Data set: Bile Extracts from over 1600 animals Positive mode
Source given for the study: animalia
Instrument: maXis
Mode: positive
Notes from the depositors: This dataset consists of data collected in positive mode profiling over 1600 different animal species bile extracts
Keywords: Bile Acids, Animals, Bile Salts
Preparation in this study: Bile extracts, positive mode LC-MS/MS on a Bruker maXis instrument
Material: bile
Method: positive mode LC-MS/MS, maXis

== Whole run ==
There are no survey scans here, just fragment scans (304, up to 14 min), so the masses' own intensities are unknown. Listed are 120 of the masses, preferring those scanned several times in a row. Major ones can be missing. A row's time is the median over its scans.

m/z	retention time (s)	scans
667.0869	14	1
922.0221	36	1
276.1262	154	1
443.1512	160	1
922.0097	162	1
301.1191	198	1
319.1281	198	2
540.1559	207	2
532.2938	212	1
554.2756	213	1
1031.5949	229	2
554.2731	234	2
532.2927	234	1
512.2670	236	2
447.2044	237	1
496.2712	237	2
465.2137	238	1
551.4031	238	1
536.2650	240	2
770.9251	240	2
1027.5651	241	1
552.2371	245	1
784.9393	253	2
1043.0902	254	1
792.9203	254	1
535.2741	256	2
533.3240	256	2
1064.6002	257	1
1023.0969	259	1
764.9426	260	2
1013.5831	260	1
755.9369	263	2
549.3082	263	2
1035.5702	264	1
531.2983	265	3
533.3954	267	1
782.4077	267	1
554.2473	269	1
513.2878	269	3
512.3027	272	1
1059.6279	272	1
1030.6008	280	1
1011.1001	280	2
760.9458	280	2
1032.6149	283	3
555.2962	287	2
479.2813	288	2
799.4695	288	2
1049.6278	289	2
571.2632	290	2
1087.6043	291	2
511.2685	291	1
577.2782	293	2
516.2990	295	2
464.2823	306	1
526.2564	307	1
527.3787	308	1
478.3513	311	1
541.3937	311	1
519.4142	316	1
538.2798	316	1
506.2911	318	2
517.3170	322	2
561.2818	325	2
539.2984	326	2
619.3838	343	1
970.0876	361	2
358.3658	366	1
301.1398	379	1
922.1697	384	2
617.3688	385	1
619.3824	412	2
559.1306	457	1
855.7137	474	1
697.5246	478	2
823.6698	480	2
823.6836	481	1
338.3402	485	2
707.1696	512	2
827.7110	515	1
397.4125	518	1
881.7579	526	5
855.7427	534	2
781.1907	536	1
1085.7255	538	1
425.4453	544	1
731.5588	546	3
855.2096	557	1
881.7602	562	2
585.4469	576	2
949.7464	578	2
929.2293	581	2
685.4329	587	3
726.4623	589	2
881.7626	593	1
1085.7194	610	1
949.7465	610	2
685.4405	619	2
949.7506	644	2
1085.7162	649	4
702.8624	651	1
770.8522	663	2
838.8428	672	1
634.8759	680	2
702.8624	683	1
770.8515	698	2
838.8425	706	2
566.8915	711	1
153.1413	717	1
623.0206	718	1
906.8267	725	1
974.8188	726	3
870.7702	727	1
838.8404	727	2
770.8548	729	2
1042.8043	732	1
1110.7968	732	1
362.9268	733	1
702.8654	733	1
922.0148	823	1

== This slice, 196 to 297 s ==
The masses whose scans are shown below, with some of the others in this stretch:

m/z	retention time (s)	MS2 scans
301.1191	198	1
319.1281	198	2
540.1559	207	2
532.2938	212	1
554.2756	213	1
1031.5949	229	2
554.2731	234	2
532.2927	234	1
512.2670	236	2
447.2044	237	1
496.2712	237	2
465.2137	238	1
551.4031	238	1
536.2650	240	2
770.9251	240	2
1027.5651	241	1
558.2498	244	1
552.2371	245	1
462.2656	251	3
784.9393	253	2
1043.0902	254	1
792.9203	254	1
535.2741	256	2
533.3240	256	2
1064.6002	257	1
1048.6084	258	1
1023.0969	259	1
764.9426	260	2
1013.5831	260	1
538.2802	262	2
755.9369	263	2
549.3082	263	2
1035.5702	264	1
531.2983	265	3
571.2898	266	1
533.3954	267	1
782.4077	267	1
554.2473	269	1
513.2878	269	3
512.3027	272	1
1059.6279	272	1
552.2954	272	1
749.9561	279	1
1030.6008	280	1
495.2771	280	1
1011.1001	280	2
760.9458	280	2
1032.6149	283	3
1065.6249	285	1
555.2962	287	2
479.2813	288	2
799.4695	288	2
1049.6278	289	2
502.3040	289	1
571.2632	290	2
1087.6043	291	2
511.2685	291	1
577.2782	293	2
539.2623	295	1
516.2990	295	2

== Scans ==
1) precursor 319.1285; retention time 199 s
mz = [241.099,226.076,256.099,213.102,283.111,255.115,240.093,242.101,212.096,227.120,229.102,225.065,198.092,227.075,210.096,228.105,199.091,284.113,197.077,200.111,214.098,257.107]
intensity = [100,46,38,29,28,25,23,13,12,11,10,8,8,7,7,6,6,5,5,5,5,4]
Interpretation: Ion formula probably C16H19N2O5+. Another ion of the same compound would help confirm this.

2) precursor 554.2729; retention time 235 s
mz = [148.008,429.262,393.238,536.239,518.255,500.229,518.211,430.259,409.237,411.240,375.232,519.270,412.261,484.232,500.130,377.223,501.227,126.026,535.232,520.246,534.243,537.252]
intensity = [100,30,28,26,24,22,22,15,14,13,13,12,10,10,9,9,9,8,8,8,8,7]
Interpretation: Ion formula probably C26H45NNaO8S+. Confidence 0.89. Class: Steroids and steroid derivatives.
Peak assignments: 412.261: C24H39NNaOS+ | 537.252: C26H42NaO8S+

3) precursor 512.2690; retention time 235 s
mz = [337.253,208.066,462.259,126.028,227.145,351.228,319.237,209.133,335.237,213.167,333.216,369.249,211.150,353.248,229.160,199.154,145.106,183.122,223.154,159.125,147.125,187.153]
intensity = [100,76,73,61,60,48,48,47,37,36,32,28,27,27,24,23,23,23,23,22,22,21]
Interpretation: Ion C26H42NO7S+, likely [M+H]+ of C26H41NO7S; structure open. Confidence 0.73. Class: Steroids and steroid derivatives. This scan alone may not settle the call.
Ranked candidates for C26H41NO7S [M+H]+: CC(CCC(=O)NCCS(=O)(=O)O)C1CCC2C3C(=O)CC4CC(O)CCC4(C)C3CC(=O)C12C (in silico) 0.10 | something else 0.90
Peak assignments: 145.106: C8H17S+ | 209.133: C16H17+ | 211.150: C13H23S+ | 213.167: C13H25S+ | 223.154: C10H23O5+ | 227.145: C13H23OS+ | 351.228: C24H31O2+

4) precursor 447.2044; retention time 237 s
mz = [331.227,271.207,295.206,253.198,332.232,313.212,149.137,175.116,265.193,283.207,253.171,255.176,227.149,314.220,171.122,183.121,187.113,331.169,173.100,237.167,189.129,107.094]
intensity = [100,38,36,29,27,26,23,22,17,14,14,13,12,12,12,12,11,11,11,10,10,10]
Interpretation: Ion C21H35O8S+, likely [M+H]+ of C21H34O8S; structure open. Confidence 0.84. Class: Steroids and steroid derivatives. This scan alone may not settle the call.
Peak assignments: 171.122: C10H19S+ | 173.100: C9H17OS+ | 175.116: C9H19OS+ | 183.121: C11H19S+ | 189.129: C10H21OS+ | 253.198: C16H29S+ | 255.176: C15H27OS+ | 265.193: C20H25+ | 331.169: C20H27O2S+ | 331.227: C18H35O3S+

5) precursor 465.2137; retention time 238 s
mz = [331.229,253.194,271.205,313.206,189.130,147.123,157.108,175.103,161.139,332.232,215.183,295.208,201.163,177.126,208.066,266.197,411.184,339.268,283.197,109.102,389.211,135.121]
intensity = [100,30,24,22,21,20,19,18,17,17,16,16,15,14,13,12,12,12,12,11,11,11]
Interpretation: Ion formula probably C21H37O9S+. Another ion of the same compound would help confirm this. Confidence 0.69.
Peak assignments: 109.102: C8H13+ | 177.126: C12H17O+ | 189.130: C10H21OS+ | 201.163: C15H21+ | 215.183: C13H27S+ | 253.194: C19H25+ | 271.205: C19H27O+ | 295.208: C18H31OS+ | 331.229: C18H35O3S+ | 411.184: C21H31O6S+

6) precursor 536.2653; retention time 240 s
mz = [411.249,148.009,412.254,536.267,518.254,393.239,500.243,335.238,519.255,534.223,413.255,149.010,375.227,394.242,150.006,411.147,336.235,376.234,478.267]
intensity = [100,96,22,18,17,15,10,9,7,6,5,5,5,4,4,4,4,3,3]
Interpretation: Tentatively CC(CCC(=O)NCCS(=O)(=O)O)C1CCC2C3C(O)CC4CC(O)CCC4(C)C3CC(=O)C12C or a related isomer (C26H43NO7S, [M+Na]+). Confidence 0.61. Class: Steroids and steroid derivatives.
Peak assignments: 518.254: C26H41NNaO6S+ | 536.267: C26H43NNaO7S+ (precursor)

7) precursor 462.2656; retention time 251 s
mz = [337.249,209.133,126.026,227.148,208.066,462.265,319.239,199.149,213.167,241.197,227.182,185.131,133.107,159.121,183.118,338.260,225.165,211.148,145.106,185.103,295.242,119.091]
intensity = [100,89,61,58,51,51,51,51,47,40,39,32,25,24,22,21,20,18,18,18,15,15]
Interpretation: Ion formula probably C26H40NO4S+. Confidence 0.64.
Peak assignments: 159.121: C9H19S+ | 183.118: C14H15+ | 185.131: C14H17+ | 199.149: C15H19+ | 209.133: C16H17+ | 211.148: C16H19+ | 213.167: C13H25S+ | 227.182: C14H27S+ | 241.197: C15H29S+ | 295.242: C22H31+ | 319.239: C24H31+ | 337.249: C24H33O+ | 462.265: C26H40NO4S+ (precursor)

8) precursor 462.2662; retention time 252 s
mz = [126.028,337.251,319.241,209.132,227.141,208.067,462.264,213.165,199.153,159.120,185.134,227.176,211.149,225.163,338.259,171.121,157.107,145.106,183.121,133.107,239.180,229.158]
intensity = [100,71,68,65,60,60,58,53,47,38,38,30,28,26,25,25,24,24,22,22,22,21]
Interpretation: Ion formula probably C26H40NO4S+. May be an in-source fragment. Confidence 0.77.
Peak assignments: 145.106: C8H17S+ | 159.120: C9H19S+ | 171.121: C10H19S+ | 183.121: C11H19S+ | 199.153: C12H23S+ | 209.132: C16H17+ | 225.163: C17H21+ | 227.141: C16H19O+ | 229.158: C16H21O+ | 239.180: C18H23+ | 319.241: C24H31+ | 337.251: C24H33O+ | 462.264: C26H40NO4S+ (precursor)

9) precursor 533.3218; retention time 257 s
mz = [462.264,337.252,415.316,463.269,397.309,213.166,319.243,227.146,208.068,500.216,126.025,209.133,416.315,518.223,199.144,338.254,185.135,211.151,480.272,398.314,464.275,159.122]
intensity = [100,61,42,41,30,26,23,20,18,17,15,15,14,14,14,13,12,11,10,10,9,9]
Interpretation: Taurocholic acid, CC(CCC(=O)NCCS(=O)(=O)O)C1CCC2C3C(O)CC4CC(O)CCC4(C)C3CC(O)C12C or a close isomer (C26H45NO7S, [M+NH4]+). Confidence 0.94. Class: Steroids and steroid derivatives.
Ranked candidates for C26H45NO7S [M+NH4]+: Taurocholic acid, CC(CCC(=O)NCCS(=O)(=O)O)C1CCC2C3C(O)CC4CC(O)CCC4(C)C3CC(O)C12C 0.48 | CC(CCC(=O)NCCS(=O)(=O)O)C1CCC2C3(O)CCC4CC(O)CCC4(C)C3CC(O)C12C 0.14 | CC1CC(O)CC2CC(O)C3C(CC(O)C4(C)C(C(C)CCC(=O)NCCS(=O)(=O)O)CCC34)C12 0.09 | CC(CCC(=O)NCCS(=O)(=O)O)C1CCC2(O)C3C(O)CC4CC(O)CCC4(C)C3CCC12C 0.05 | CC(CCC(=O)NCCS(=O)(=O)O)C1CCC2C3CC(O)C4CC(O)CCC4(C)C3CC(O)C12C 0.05 | something else 0.19
Peak assignments: 185.135: C11H21S+ | 199.144: C10H19N2O2+ | 211.151: C13H23S+ | 213.166: C13H25S+ | 227.146: C13H23OS+ | 397.309: C22H41N2O4+ | 415.316: C22H43N2O5+ | 416.315: C23H46NO3S+ | 462.264: C26H40NO4S+

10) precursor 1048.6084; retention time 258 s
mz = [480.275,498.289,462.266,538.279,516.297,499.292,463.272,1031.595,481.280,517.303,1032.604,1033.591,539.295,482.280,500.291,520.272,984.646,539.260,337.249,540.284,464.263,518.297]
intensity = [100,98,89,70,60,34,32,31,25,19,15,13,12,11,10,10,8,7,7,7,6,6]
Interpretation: Appears at about the same time as scan 9, and the two masses fit one molecule, C26H45NO7S, as [M+NH4]+ there and [2M+NH4]+ here. So this ion is probably C52H94N3O14S2+.
Peak assignments: 1031.595: C52H91N2O14S2+

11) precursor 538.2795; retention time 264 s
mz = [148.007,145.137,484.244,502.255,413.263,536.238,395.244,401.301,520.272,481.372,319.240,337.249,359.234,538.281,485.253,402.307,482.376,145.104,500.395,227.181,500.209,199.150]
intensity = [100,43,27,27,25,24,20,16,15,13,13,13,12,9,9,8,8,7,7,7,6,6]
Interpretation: [M+Na]+ of C26H45NO7S; probably Taurocholic acid, CC(CCC(=O)NCCS(=O)(=O)O)C1CCC2C3C(O)CC4CC(O)CCC4(C)C3CC(O)C12C or a near isomer. Confidence 0.78. Class: Steroids and steroid derivatives.
Ranked candidates for C26H45NO7S [M+Na]+: CC(CCC(=O)NCCS(=O)(=O)O)C1CCC2C3C(O)CC4CC(O)CCC4(C)C3(O)CCC12C 0.06 | Taurocholic acid, CC(CCC(=O)NCCS(=O)(=O)O)C1CCC2C3C(O)CC4CC(O)CCC4(C)C3CC(O)C12C 0.06 | CC(CCC(=O)NCCS(=O)(=O)O)C1CCC2(O)C3C(O)CC4CC(O)CCC4(C)C3CCC12C 0.05 | CC(CCC(=O)NCCS(=O)(=O)O)C1CCC2C3C(O)CC4CC(O)CCC4(C)C3C(O)CC12C 0.04 | CC(CCC(=O)NCCS(=O)(=O)O)C1CCC2C3CC(O)C4CC(O)CCC4(C)C3CC(O)C12C 0.04 | something else 0.75
Peak assignments: 145.104: C8H17S+ | 148.007: C4H6NO3S+ | 199.150: C12H23S+ | 401.301: C24H42NaO3+ | 413.263: C24H38NaO4+ | 520.272: C26H43NNaO6S+ | 538.281: C26H45NNaO7S+ (precursor)

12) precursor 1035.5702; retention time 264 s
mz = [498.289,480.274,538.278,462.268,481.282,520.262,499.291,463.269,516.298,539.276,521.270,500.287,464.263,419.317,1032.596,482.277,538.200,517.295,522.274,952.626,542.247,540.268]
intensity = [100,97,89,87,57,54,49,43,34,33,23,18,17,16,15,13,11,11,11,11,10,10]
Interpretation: Ion formula probably C52H88N2NaO13S2+. Another ion of the same compound would help confirm this. Confidence 0.76.

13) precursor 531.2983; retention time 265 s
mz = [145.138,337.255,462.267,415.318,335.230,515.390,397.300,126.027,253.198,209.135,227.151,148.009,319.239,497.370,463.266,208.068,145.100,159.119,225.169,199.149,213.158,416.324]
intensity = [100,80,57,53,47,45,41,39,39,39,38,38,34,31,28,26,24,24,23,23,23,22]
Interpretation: Ion formula C27H47O8S+; adduct and structure open. This scan alone may not settle the call. Some main peaks are unassigned, so the spectrum may be mixed.

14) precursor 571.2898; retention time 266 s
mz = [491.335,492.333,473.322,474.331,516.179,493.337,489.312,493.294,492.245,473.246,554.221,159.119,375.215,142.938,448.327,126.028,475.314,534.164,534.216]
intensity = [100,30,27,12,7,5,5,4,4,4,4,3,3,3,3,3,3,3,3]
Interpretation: Ion C27H48NaO9S+, likely [M+Na]+ of C27H48O9S; structure open. Confidence 0.95. Class: Steroids and steroid derivatives.
Peak assignments: 473.322: C27H46NaO5+ | 491.335: C27H48NaO6+ | 493.294: C26H46NaO5S+

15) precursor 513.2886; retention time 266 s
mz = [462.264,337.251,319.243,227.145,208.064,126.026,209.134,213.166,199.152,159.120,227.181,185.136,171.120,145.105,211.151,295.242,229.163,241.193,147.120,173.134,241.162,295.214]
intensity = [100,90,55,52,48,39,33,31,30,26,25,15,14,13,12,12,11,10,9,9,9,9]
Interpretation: Ion C27H45O7S+, likely [M+H-2H2O]+ of C27H48O9S; structure open. Confidence 0.75. Class: Steroids and steroid derivatives. This scan alone may not settle the call.
Ranked candidates for C27H48O9S [M+H-2H2O]+: 5beta-scymnol sulfate, CC(CCC(O)C(CO)COS(=O)(=O)O)C1CCC2C3C(O)CC4CC(O)CCC4(C)C3CC(O)C12C 0.35 | something else 0.65
Peak assignments: 145.105: C8H17S+ | 147.120: C8H19S+ | 159.120: C9H19S+ | 171.120: C10H19S+ | 173.134: C10H21S+ | 185.136: C11H21S+ | 199.152: C12H23S+ | 209.134: C13H21S+ | 211.151: C13H23S+ | 213.166: C13H25S+ | 229.163: C13H25OS+ | 241.162: C14H25OS+ | 241.193: C18H25+ | 295.242: C22H31+ | 337.251: C24H33O+

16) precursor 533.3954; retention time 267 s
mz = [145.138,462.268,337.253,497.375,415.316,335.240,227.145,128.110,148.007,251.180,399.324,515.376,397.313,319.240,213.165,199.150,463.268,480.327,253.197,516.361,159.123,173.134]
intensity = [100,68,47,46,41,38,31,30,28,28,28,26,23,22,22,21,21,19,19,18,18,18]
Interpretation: Mass differences fit 2 H2O to 497.375. Low-mass fragments fit 159.123 C6H15N4O+.

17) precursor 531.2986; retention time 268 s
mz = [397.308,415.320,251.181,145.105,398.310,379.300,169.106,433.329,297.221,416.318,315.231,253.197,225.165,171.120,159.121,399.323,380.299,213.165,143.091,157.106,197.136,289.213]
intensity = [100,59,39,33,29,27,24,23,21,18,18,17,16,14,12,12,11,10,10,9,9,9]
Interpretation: Ion formula C27H47O8S+; adduct and structure open. Confidence 0.97. Class: Steroids and steroid derivatives.
Peak assignments: 145.105: C8H17S+ | 157.106: C9H17S+ | 159.121: C9H19S+ | 169.106: C10H17S+ | 171.120: C10H19S+ | 197.136: C12H21S+ | 289.213: C19H29O2+ | 315.231: C21H31O2+ | 379.300: C24H43OS+ | 415.320: C24H47O3S+ | 433.329: C27H45O4+

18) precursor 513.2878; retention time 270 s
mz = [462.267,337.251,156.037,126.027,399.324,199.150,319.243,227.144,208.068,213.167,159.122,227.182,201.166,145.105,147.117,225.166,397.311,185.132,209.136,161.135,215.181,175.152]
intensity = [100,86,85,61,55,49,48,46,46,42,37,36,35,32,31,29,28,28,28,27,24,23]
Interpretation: Ion formula probably C27H45O7S+. Confidence 0.52. Class: Steroids and steroid derivatives.
Peak assignments: 145.105: C8H17S+ | 147.117: C11H15+ | 161.135: C9H21S+ | 175.152: C10H23S+ | 185.132: C14H17+ | 199.150: C12H23S+ | 201.166: C12H25S+ | 209.136: C13H21S+ | 213.167: C13H25S+ | 215.181: C13H27S+ | 225.166: C14H25S+ | 227.144: C16H19O+ | 227.182: C14H27S+ | 337.251: C24H33O+ | 397.311: C24H45O2S+

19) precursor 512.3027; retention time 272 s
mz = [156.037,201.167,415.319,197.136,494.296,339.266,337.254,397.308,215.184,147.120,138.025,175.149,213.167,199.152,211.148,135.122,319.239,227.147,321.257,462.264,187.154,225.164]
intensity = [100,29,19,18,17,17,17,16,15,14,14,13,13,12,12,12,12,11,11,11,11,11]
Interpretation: Ion formula C27H46NO6S+; adduct and structure open. Confidence 0.93. Class: Steroids and steroid derivatives.
Peak assignments: 147.120: C8H19S+ | 197.136: C12H21S+ | 199.152: C12H23S+ | 201.167: C12H25S+ | 211.148: C16H19+ | 213.167: C13H25S+ | 215.184: C13H27S+ | 225.164: C17H21+ | 227.147: C13H23OS+ | 319.239: C24H31+ | 339.266: C24H35O+ | 415.319: C27H43O3+ | 462.264: C26H40NO4S+ | 494.296: C27H44NO5S+

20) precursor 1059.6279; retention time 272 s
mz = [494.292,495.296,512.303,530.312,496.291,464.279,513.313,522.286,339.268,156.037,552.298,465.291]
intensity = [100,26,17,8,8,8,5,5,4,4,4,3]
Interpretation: Ion formula probably C54H95N2O14S2+. Confidence 0.75. Class: Steroids and steroid derivatives.
Ranked candidates for C27H47NO7S [2M+H]+: CC(CCC(=O)NC(CO)CS(=O)(=O)O)C1CCC2C3CCC4CC(O)CCC4(C)C3CC(O)C12C 0.11 | CC(CCC(=O)NC(CO)CS(=O)(=O)O)C1CCC2C3C(O)CC4CC(O)CCC4(C)C3CCC12C (in silico) 0.10 | CC(CCC(=O)N(C)CCS(=O)(=O)O)C1CCC2C3C(O)C(O)C4CC(O)CCC4(C)C3CCC12C 0.06 | CC(CCC(=O)NCC(O)CS(=O)(=O)O)C1CCC2C3C(O)CC4CC(O)CCC4(C)C3CCC12C (in silico) 0.04 | something else 0.69
Peak assignments: 339.268: C24H35O+

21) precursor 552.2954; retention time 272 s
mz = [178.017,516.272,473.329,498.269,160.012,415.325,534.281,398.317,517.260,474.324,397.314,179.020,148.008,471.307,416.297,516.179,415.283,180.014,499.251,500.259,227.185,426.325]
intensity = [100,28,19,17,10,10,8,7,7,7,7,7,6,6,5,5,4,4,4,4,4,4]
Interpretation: Ion C27H47NNaO7S+, likely [M+Na]+ of C27H47NO7S; structure open. Confidence 0.98. Class: Steroids and steroid derivatives.
Ranked candidates for C27H47NO7S [M+Na]+: CC(CCC(=O)NC(CO)CS(=O)(=O)O)C1CCC2C3CCC4CC(O)CCC4(C)C3CC(O)C12C 0.32 | CC(CCC(=O)NC(CO)CS(=O)(=O)O)C1CCC2C3C(O)CC4CC(O)CCC4(C)C3CCC12C (in silico) 0.14 | something else 0.54
Peak assignments: 178.017: C5H8NO4S+ | 180.014: C4H6NO7+ | 415.325: C24H47O3S+ | 471.307: C27H44NaO5+ | 534.281: C27H45NNaO6S+

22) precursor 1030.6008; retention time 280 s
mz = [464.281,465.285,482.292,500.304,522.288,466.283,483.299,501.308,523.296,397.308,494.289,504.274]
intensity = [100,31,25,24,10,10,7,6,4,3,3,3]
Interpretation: Ion formula C56H90KNNaO12+; adduct and structure open. Another ion of the same compound would help confirm this. Confidence 0.92.

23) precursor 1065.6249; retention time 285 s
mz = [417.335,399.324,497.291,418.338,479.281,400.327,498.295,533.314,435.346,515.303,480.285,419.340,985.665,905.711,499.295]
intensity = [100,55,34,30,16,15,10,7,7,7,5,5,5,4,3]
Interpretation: Ion formula C54H97O16S2+; adduct and structure open. Confidence 1.00.
Ranked candidates for C27H48O8S [2M+H]+: 5b-Cyprinol sulfate, CC(CCCC(CO)COS(=O)(=O)O)C1CCC2C3C(O)CC4CC(O)CCC4(C)C3CC(O)C12C 0.24 | CC(CCCC(CO)COS(=O)(=O)O)C1CCC2C3C(O)CC4CC(O)CCC4(C)C3C(O)CC12C 0.07 | CC(CCCC(C)(O)COS(=O)(=O)O)C1CCC2C3C(O)CC4CC(O)CCC4(C)C3CC(O)C12C 0.03 | something else 0.66
Peak assignments: 399.324: C27H43O2+ | 417.335: C27H45O3+ | 985.665: C54H97O13S+

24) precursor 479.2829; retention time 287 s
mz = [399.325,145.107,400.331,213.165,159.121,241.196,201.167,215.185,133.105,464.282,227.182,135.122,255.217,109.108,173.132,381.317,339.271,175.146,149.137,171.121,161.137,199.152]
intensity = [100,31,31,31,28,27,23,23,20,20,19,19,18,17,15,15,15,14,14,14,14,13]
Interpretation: Ion formula probably C27H43O5S+. Confidence 0.69. Class: Steroids and steroid derivatives.
Peak assignments: 133.105: C7H17S+ | 159.121: C9H19S+ | 161.137: C9H21S+ | 171.121: C10H19S+ | 173.132: C13H17+ | 175.146: C13H19+ | 199.152: C12H23S+ | 201.167: C12H25S+ | 227.182: C14H27S+ | 381.317: C27H41O+ | 399.325: C27H43O2+

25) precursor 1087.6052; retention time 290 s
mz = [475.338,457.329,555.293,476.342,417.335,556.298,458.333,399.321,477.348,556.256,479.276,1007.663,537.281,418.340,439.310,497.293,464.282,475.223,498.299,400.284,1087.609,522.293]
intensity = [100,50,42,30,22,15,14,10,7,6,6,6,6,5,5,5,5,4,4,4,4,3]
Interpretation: Ion formula C54H96NaO16S2+; adduct and structure open. This scan alone may not settle the call. Confidence 0.95.
Peak assignments: 399.321: C25H44NaO2+ | 439.310: C22H47O6S+ | 1007.663: C54H96NaO15+ | 1087.609: C54H96NaO16S2+ (precursor)

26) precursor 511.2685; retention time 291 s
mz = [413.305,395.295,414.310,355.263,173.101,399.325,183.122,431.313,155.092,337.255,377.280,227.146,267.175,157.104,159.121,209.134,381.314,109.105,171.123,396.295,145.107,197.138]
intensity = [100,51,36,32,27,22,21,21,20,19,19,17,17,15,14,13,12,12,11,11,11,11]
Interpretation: Ion formula probably C27H43O7S+. Confidence 0.54. Class: Steroids and steroid derivatives.
Peak assignments: 157.104: C9H17S+ | 159.121: C9H19S+ | 183.122: C11H19S+ | 227.146: C13H23OS+ | 395.295: C24H43O2S+ | 413.305: C27H41O3+ | 431.313: C27H43O4+

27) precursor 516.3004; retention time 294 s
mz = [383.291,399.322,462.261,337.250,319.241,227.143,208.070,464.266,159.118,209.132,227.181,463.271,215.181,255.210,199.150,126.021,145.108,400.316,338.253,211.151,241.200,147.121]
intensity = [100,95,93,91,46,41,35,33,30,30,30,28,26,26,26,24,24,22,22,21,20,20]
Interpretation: Ion formula C26H46NO7S+; adduct and structure open. Confidence 1.00.
Peak assignments: 126.021: C2H8NO3S+ | 147.121: C8H19S+ | 159.118: C12H15+ | 209.132: C16H17+ | 211.151: C13H23S+ | 227.143: C16H19O+ | 227.181: C14H27S+ | 241.200: C15H29S+ | 255.210: C19H27+ | 319.241: C24H31+ | 337.250: C24H33O+ | 463.271: C23H43O7S+ | 464.266: C22H42NO7S+

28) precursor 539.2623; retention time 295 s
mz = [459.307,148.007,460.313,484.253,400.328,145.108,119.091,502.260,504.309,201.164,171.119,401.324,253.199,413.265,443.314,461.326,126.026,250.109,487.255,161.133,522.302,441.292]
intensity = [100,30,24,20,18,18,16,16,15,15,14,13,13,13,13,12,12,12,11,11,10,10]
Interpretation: Ion C26H44NaO8S+, likely [M+Na]+ of C26H44O8S; structure open. This scan alone may not settle the call. Confidence 0.92.
Peak assignments: 161.133: C12H17+ | 171.119: C10H19S+ | 201.164: C15H21+ | 253.199: C16H29S+ | 443.314: C26H44NaO4+ | 459.307: C26H44NaO5+

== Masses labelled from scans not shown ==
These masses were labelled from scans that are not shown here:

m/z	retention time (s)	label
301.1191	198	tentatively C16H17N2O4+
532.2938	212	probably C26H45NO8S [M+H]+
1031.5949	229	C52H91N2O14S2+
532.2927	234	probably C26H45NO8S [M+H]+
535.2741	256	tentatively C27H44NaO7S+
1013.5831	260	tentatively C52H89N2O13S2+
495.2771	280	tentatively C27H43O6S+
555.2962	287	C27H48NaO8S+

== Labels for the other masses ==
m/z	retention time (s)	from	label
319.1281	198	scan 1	tentatively C16H19N2O5+
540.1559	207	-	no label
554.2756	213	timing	probably [M+Na]+ of the molecule that gives 532.2938 (C26H45NO8S)
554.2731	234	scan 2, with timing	probably [M+Na]+ of the molecule that gives 532.2927 (C26H45NO8S)
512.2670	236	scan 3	probably C26H41NO7S [M+H]+
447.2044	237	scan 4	probably C21H34O8S [M+H]+
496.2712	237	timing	probably [M+H-2H2O]+ of the molecule that gives 532.2927 (C26H45NO8S)
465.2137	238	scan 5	tentatively C21H37O9S+
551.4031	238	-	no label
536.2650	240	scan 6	tentatively CC(CCC(=O)NCCS(=O)(=O)O)C1CCC2C3C(O)CC4CC(O)CCC4(C)C3CC(=O)C12C or an isomer, C26H43NO7S [M+Na]+
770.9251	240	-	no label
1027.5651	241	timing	probably [2M+H]+ of the molecule that gives 536.2650 (C26H43NO7S)
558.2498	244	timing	probably [M+2Na-H]+ of the molecule that gives 536.2650 (C26H43NO7S)
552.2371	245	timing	probably [M+K]+ of the molecule that gives 536.2650 (C26H43NO7S)
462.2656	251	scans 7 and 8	tentatively C26H40NO4S+
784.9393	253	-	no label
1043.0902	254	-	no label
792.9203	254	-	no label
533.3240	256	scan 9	Taurocholic acid or an isomer, C26H45NO7S [M+NH4]+
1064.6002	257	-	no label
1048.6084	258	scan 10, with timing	probably [2M+NH4]+ of the molecule that gives 533.3240 (Taurocholic acid or an isomer)
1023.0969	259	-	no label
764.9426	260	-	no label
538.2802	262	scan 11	likely Taurocholic acid or an isomer, C26H45NO7S [M+Na]+
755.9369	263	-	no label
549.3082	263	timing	probably [M+H]+ of the molecule that gives 571.2898 (C27H48O9S)
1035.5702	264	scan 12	tentatively C52H88N2NaO13S2+
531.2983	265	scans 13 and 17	probably C27H47O8S+ (the spectrum may be mixed)
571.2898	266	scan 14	probably C27H48O9S [M+Na]+
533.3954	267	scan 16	no label
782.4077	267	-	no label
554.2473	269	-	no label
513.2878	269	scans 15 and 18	probably C27H48O9S [M+H-2H2O]+
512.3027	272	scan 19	C27H46NO6S+
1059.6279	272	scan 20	tentatively C54H95N2O14S2+
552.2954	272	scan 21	probably C27H47NO7S [M+Na]+
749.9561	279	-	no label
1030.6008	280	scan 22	probably C56H90KNNaO12+
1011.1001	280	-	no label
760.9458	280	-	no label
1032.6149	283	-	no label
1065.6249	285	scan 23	C54H97O16S2+
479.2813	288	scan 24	tentatively C27H43O5S+
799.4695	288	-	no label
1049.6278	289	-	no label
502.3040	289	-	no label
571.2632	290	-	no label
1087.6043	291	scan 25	probably C54H96NaO16S2+
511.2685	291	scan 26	tentatively C27H43O7S+
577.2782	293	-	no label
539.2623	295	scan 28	probably C26H44O8S [M+Na]+
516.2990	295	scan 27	C26H46NO7S+

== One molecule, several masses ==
- At 212 s, 2 masses probably come from one molecule, C26H45NO8S: 532.2938 [M+H]+ and 554.2756 [M+Na]+.
- At 234 s, 3 masses probably come from one molecule, C26H45NO8S: 532.2927 [M+H]+, 554.2731 [M+Na]+ and 496.2712 [M+H-2H2O]+.
- At 240 s, 4 masses probably come from one molecule, tentatively CC(CCC(=O)NCCS(=O)(=O)O)C1CCC2C3C(O)CC4CC(O)CCC4(C)C3CC(=O)C12C or an isomer (C26H43NO7S): 536.2650 [M+Na]+, 552.2371 [M+K]+, 558.2498 [M+2Na-H]+ and 1027.5651 [2M+H]+.
- At 256 s, 2 masses probably come from one molecule, Taurocholic acid or an isomer (C26H45NO7S): 533.3240 [M+NH4]+ and 1048.6084 [2M+NH4]+.
- At 266 s, 2 masses probably come from one molecule, C27H48O9S: 571.2898 [M+Na]+ and 549.3082 [M+H]+.